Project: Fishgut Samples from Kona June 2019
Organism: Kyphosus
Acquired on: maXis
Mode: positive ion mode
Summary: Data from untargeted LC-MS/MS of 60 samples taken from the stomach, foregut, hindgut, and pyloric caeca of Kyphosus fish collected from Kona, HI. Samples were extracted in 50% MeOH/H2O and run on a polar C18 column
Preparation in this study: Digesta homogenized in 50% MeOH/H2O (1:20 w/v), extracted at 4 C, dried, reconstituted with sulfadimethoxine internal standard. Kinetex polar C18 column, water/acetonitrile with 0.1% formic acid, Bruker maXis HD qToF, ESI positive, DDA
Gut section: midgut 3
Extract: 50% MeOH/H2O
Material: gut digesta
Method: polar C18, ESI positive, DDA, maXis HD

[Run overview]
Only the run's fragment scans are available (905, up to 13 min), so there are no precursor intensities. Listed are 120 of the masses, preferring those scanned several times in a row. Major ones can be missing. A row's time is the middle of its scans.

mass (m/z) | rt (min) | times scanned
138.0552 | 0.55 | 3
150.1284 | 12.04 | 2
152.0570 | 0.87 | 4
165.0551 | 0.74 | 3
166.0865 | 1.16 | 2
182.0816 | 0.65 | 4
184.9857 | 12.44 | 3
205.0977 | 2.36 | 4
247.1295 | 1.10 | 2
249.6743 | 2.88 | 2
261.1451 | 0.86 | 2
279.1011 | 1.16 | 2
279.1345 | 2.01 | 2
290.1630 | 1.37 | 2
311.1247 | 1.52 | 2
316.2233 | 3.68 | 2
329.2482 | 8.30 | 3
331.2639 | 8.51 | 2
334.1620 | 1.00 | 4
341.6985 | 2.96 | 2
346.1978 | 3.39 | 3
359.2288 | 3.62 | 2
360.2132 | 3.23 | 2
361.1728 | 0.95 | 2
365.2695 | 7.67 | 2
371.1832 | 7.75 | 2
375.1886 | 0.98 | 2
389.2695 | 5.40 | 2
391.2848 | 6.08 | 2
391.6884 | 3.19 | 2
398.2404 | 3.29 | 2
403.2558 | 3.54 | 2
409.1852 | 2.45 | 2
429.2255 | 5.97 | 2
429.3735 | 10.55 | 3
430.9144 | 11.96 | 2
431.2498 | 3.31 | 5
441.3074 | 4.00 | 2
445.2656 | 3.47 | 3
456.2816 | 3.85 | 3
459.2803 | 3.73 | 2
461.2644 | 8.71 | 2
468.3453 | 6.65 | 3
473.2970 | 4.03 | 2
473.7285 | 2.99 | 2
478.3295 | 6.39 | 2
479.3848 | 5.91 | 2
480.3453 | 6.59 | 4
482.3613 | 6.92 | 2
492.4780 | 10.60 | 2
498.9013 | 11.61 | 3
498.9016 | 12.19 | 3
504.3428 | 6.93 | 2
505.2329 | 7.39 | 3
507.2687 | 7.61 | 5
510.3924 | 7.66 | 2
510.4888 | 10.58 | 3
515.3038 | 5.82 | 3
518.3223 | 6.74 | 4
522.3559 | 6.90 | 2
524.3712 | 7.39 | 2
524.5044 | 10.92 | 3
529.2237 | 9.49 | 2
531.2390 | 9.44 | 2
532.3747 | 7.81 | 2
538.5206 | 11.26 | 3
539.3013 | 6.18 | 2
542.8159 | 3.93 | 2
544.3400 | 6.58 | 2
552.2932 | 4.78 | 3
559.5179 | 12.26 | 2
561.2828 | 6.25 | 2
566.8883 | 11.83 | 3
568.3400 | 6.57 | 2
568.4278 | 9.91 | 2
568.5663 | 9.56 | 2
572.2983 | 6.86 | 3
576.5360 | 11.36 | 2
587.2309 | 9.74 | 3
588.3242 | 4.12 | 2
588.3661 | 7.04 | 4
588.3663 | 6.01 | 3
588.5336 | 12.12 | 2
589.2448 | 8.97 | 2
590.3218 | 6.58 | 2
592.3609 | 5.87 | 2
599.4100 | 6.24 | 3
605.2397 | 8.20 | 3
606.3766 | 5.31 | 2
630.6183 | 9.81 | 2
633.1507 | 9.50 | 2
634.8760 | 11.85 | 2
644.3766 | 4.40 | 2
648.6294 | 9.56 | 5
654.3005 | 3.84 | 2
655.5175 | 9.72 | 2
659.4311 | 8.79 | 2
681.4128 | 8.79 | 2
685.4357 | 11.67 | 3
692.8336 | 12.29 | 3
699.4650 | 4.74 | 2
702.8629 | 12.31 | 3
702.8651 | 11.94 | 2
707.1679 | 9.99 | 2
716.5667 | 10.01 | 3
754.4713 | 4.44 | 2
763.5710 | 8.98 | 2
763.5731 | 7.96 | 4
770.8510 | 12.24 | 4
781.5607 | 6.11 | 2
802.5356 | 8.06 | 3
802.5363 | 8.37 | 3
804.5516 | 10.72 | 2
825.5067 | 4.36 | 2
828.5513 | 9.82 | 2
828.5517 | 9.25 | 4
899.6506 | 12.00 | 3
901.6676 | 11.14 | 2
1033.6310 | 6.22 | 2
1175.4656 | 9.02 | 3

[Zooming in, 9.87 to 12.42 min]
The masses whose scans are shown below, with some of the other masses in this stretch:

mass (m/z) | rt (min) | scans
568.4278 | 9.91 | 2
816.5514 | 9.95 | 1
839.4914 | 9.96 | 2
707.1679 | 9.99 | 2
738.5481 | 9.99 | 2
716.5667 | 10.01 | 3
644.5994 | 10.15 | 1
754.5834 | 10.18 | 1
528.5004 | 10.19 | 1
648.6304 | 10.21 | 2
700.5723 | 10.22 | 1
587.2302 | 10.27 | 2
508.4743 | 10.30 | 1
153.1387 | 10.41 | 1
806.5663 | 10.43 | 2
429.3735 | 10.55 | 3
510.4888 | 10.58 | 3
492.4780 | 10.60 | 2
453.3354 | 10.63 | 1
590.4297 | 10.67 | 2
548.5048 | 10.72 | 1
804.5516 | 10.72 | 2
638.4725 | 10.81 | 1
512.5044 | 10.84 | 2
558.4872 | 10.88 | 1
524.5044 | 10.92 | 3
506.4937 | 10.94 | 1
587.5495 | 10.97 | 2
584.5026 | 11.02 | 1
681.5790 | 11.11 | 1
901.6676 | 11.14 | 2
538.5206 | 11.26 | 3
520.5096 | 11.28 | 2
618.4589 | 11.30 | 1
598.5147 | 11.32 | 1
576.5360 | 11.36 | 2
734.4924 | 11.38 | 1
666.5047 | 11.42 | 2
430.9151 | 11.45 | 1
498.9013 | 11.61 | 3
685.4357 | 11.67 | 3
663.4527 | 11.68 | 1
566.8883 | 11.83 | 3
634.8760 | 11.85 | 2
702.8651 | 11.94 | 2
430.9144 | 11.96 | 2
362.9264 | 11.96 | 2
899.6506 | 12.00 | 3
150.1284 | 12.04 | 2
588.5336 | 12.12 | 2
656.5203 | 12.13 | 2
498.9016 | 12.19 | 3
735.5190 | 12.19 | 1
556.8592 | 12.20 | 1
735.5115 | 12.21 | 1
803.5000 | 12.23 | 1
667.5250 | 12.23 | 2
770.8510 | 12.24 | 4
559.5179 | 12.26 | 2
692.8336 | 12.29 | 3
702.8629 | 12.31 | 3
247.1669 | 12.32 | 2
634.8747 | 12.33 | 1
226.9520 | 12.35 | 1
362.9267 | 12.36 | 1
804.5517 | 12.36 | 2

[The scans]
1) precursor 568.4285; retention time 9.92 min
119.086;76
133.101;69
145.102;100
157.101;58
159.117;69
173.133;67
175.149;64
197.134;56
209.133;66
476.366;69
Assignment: Low-mass fragments fit 173.133 C13H17+, 159.117 C12H15+, 157.101 C12H13+, 145.102 C11H13+, 133.101 C10H13+, 119.086 C9H11+. Tentative formulas, best first: C36H59NO2P+ 0.11.

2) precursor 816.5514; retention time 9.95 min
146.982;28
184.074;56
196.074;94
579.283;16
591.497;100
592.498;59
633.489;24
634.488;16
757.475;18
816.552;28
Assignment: Best ion formula, uncertain: C45H80NNaO8P+.
Peak formulas, by exact mass: 146.982: C2H5NaO4P+ | 816.552: C45H80NNaO8P+ precursor

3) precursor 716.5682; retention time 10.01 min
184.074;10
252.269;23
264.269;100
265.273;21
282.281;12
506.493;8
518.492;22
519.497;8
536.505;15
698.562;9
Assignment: Likely the lipid HexCer 34:1;O3 (C40H77NO9, [M+H]+).
Peak formulas, by exact mass: 252.269: C17H34N+ | 264.269: C18H34N+ | 282.281: C18H36NO+ | 506.493: C33H64NO2+ | 518.492: C34H64NO2+ | 536.505: C34H66NO3+ | 698.562: C40H76NO8+ (loss of H2O)

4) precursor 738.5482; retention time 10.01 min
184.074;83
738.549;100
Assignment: Elutes with scan 3, and the two masses fit one molecule, C40H77NO9, as [M+H]+ there and [M+Na]+ here. Without that clue: ether phosphatidylcholine; PC O-34:5; C42H76NO7P; [M+H]+.
Peak formulas, by exact mass: 184.074: C5H15NO4P+ | 738.549: C42H77NO7P+ precursor

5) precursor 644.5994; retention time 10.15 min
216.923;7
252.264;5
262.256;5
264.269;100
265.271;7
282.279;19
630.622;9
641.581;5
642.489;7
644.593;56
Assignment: Tentative formulas, best first: C42H78NO3+ 0.43.

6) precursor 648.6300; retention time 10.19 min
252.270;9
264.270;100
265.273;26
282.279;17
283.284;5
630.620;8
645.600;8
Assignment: The fragments point to ceramide: Cer 18:1;O2/24:1, C42H81NO3, [M+H]+. Double-bond positions are not determined.
Peak formulas, by exact mass: 252.270: C17H34N+ | 264.270: C18H34N+ | 282.279: C18H36NO+ | 630.620: C42H80NO2+ (loss of H2O)

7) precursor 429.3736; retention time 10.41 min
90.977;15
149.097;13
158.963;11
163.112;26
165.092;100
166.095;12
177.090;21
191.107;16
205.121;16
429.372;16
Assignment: Ion formula C29H49O2+; adduct and structure open. A better scan would help confirm this.
Peak formulas, by exact mass: 149.097: C10H13O+ | 163.112: C11H15O+ | 165.092: C10H13O2+ | 177.090: C11H13O2+ | 191.107: C12H15O2+ | 429.372: C29H49O2+ precursor

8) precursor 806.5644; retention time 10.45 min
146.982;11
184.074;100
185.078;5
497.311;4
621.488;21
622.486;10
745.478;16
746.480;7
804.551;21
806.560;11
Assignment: C46H81NO8P+; most likely C46H80NO8P as [M+H]+. No structure assigned.
Peak formulas, by exact mass: 184.074: C5H15NO4P+ | 622.486: C40H64NO4+

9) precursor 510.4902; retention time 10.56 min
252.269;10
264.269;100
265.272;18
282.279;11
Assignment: Cer 18:1;O2/14:0, C32H63NO3, [M+H]+; ceramide by its class-specific fragments.
Peak formulas, by exact mass: 252.269: C17H34N+ | 264.269: C18H34N+ | 282.279: C18H36NO+

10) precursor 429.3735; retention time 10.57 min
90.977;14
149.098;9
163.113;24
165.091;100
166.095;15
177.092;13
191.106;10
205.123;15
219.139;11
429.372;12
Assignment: Ion formula C29H49O2+; adduct and structure open.
Peak formulas, by exact mass: 163.113: C11H15O+ | 165.091: C10H13O2+ | 177.092: C11H13O2+ | 191.106: C12H15O2+ | 205.123: C13H17O2+ | 219.139: C14H19O2+ | 429.372: C29H49O2+ precursor
Chance of each structure for C29H48O2 [M+H]+: Cc1c(C)c2c(c(C)c1O)CCC(C)(C=CCC(C)CCCC(C)CCCC(C)C)O2 (26%) | other (74%)

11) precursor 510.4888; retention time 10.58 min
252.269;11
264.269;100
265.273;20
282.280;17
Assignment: Fragments are those of a ceramide. Mass fits Cer 18:1;O2/14:0, C32H63NO3, as [M+H]+. Double-bond positions are not determined.
Peak formulas, by exact mass: 252.269: C17H34N+ | 264.269: C18H34N+ | 282.280: C18H36NO+

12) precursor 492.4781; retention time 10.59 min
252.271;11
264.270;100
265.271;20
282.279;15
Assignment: Cer 18:1;O2/14:0, C32H63NO3, [M+H-H2O]+; ceramide by its class-specific fragments.
Peak formulas, by exact mass: 264.270: C18H34N+ | 282.279: C18H36NO+

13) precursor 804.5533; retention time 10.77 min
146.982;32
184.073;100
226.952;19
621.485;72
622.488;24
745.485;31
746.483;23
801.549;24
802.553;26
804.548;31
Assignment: Ion formula C44H80NNaO8P+; adduct and structure open. Class: Glycerophospholipids.
Peak formulas, by exact mass: 146.982: C2H5NaO4P+ | 804.548: C44H80NNaO8P+ precursor

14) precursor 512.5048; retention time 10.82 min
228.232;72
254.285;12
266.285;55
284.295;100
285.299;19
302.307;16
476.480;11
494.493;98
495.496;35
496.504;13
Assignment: [M+H]+ of C32H65NO3. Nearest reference: Cer 32:0;O2; the fit is partial.
Peak formulas, by exact mass: 228.232: C14H30NO+ | 254.285: C17H36N+ | 266.285: C18H36N+ | 284.295: C18H38NO+ | 302.307: C18H40NO2+ | 494.493: C32H64NO2+ (loss of H2O)

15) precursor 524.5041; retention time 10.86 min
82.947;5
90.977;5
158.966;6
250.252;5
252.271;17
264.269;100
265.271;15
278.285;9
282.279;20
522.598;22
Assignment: Lipid: Cer 18:1;O2/15:0 (C33H65NO3, [M+H]+).
Peak formulas, by exact mass: 250.252: C17H32N+ | 264.269: C18H34N+ | 278.285: C19H36N+ | 282.279: C18H36NO+

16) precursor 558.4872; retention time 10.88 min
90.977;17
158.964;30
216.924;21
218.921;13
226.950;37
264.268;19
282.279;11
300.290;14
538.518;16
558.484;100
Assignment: Best ion formula, uncertain: C34H65NNaO3+. Another ion of the same compound would help confirm this.

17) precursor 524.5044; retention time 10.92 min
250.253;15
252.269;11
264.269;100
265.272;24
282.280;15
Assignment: Lipid: Cer 18:1;O2/15:0 (C33H65NO3, [M+H]+).
Peak formulas, by exact mass: 250.253: C17H32N+ | 252.269: C17H34N+ | 264.269: C18H34N+ | 282.280: C18H36NO+

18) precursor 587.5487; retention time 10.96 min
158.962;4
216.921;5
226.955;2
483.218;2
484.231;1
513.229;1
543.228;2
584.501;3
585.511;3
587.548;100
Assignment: Reads as inorganic or metal-containing ion. A better scan would help confirm this.

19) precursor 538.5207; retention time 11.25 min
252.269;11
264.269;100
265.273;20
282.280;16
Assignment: Cer 18:1;O2/16:0, C34H67NO3, [M+H]+; ceramide by its class-specific fragments.
Peak formulas, by exact mass: 252.269: C17H34N+ | 264.269: C18H34N+ | 282.280: C18H36NO+

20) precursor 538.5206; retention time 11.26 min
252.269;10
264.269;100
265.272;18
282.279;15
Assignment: Cer 18:1;O2/16:0, C34H67NO3, [M+H]+; ceramide by its class-specific fragments.
Peak formulas, by exact mass: 252.269: C17H34N+ | 264.269: C18H34N+ | 282.279: C18H36NO+

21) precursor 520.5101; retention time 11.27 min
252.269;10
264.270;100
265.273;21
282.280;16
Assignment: [M+H-H2O]+ of Cer 18:1;O2/16:0, C34H67NO3 (rule-based lipid annotation).
Peak formulas, by exact mass: 252.269: C17H34N+ | 264.270: C18H34N+ | 282.280: C18H36NO+

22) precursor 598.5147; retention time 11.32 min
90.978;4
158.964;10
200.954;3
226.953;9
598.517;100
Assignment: Ion formula C37H69NNaO3+; adduct and structure open. Another ion of the same compound would help confirm this.

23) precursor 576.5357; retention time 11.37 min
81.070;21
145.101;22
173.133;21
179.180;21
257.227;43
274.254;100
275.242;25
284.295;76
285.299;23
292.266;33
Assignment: C37H70NO3+; most likely C37H69NO3 as [M+H]+. No structure assigned. Class: Sphingolipids.
Peak formulas, by exact mass: 81.070: C6H9+ | 145.101: C11H13+ | 173.133: C13H17+ | 179.180: C13H23+ | 257.227: C19H29+ | 274.254: C19H32N+ | 284.295: C18H38NO+

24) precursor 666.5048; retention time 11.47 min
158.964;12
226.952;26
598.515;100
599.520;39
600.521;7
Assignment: Reads as inorganic or metal-containing ion.

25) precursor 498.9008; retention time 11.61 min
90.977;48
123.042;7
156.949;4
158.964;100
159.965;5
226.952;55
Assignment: Reads as salt cluster ion.

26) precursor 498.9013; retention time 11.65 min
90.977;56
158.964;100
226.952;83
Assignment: Reads as salt cluster ion.

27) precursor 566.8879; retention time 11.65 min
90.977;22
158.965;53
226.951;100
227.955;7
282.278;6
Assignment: Reads as salt cluster ion.

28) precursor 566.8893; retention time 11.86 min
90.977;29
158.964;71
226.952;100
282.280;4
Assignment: Reads as salt cluster ion.

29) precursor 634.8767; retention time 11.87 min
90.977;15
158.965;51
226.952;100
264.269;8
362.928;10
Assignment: Reads as salt cluster ion.

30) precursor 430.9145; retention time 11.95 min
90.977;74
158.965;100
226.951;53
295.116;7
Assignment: Reads as salt cluster ion.

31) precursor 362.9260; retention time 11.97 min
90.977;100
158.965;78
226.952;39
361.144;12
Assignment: Reads as salt cluster ion.

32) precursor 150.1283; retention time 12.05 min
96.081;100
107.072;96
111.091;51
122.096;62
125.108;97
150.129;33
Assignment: Best ion formula, uncertain: C10H16N+. A better scan would help confirm this.

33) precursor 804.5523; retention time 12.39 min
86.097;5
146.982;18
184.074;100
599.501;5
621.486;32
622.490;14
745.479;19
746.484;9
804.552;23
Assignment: Lipid PC 38:7 (C46H78NO8P, [M+H]+); chains and positions are not fixed.
Peak formulas, by exact mass: 86.097: C5H12N+ | 184.074: C5H15NO4P+ | 745.479: C43H70O8P+ (loss of C3H9N)

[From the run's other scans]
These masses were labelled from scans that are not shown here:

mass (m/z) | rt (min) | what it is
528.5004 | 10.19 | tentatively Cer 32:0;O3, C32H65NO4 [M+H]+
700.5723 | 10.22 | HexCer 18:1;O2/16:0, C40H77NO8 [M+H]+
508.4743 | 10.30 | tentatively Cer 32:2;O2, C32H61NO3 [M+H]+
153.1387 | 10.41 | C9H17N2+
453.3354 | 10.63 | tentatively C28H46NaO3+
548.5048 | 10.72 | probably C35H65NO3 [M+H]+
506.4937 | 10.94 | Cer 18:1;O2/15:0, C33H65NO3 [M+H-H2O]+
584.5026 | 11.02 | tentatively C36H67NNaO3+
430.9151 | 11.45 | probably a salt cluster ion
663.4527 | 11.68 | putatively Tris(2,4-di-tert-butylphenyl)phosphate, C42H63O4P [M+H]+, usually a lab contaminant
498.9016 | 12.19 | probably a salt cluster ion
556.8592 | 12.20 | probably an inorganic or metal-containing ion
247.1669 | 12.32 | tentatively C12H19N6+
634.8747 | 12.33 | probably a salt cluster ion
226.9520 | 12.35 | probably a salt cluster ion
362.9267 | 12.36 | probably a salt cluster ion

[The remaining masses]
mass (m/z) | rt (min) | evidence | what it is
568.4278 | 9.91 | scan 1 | unknown
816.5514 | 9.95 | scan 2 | tentatively C45H80NNaO8P+
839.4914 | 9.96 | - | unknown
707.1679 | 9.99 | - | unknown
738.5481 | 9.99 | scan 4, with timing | PC O-34:5, C42H76NO7P [M+H]+, though it may just be [M+Na]+ of the molecule that gives 716.5667 (likely HexCer 34:1;O3)
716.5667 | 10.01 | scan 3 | likely HexCer 34:1;O3, C40H77NO9 [M+H]+
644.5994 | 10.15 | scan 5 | unknown
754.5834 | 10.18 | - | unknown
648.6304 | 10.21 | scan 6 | Cer 18:1;O2/24:1, C42H81NO3 [M+H]+
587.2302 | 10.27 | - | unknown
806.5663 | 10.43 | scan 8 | probably C46H80NO8P [M+H]+
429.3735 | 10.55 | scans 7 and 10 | probably C29H49O2+
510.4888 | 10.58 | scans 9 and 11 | Cer 18:1;O2/14:0, C32H63NO3 [M+H]+
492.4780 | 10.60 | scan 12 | Cer 18:1;O2/14:0, C32H63NO3 [M+H-H2O]+
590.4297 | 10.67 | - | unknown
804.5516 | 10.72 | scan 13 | C44H80NNaO8P+
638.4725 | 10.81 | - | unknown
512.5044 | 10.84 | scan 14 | tentatively Cer 32:0;O2 or an isomer, C32H65NO3 [M+H]+
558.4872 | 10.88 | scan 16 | tentatively C34H65NNaO3+
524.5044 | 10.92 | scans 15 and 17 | Cer 18:1;O2/15:0, C33H65NO3 [M+H]+
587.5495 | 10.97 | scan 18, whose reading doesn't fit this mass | unknown
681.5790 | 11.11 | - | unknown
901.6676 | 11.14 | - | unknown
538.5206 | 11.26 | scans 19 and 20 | Cer 18:1;O2/16:0, C34H67NO3 [M+H]+
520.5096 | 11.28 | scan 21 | Cer 18:1;O2/16:0, C34H67NO3 [M+H-H2O]+
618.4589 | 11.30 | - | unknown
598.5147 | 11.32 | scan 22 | probably C37H69NNaO3+
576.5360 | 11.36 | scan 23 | probably C37H69NO3 [M+H]+
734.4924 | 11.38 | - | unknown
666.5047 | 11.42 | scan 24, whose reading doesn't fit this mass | unknown
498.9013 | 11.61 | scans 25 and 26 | probably a salt cluster ion
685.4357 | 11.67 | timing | probably [M+Na]+ of the molecule that gives 663.4527 (putatively Tris(2,4-di-tert-butylphenyl)phosphate), usually a lab contaminant
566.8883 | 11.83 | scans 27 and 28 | probably a salt cluster ion
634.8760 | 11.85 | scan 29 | probably a salt cluster ion
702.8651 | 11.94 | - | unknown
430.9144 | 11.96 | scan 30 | probably a salt cluster ion
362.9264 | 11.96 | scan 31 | probably a salt cluster ion
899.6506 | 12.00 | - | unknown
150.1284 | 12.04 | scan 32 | tentatively C10H16N+
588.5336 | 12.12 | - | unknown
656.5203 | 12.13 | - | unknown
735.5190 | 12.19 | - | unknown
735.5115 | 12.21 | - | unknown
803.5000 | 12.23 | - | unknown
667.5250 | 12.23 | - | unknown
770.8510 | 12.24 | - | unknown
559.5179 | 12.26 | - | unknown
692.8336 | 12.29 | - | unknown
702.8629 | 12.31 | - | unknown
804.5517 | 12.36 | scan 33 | PC 38:7, C46H78NO8P [M+H]+

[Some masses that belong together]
- At 11.68 min, 2 masses probably come from one molecule, putatively Tris(2,4-di-tert-butylphenyl)phosphate (C42H63O4P), usually a lab contaminant: 663.4527 [M+H]+ and 685.4357 [M+Na]+.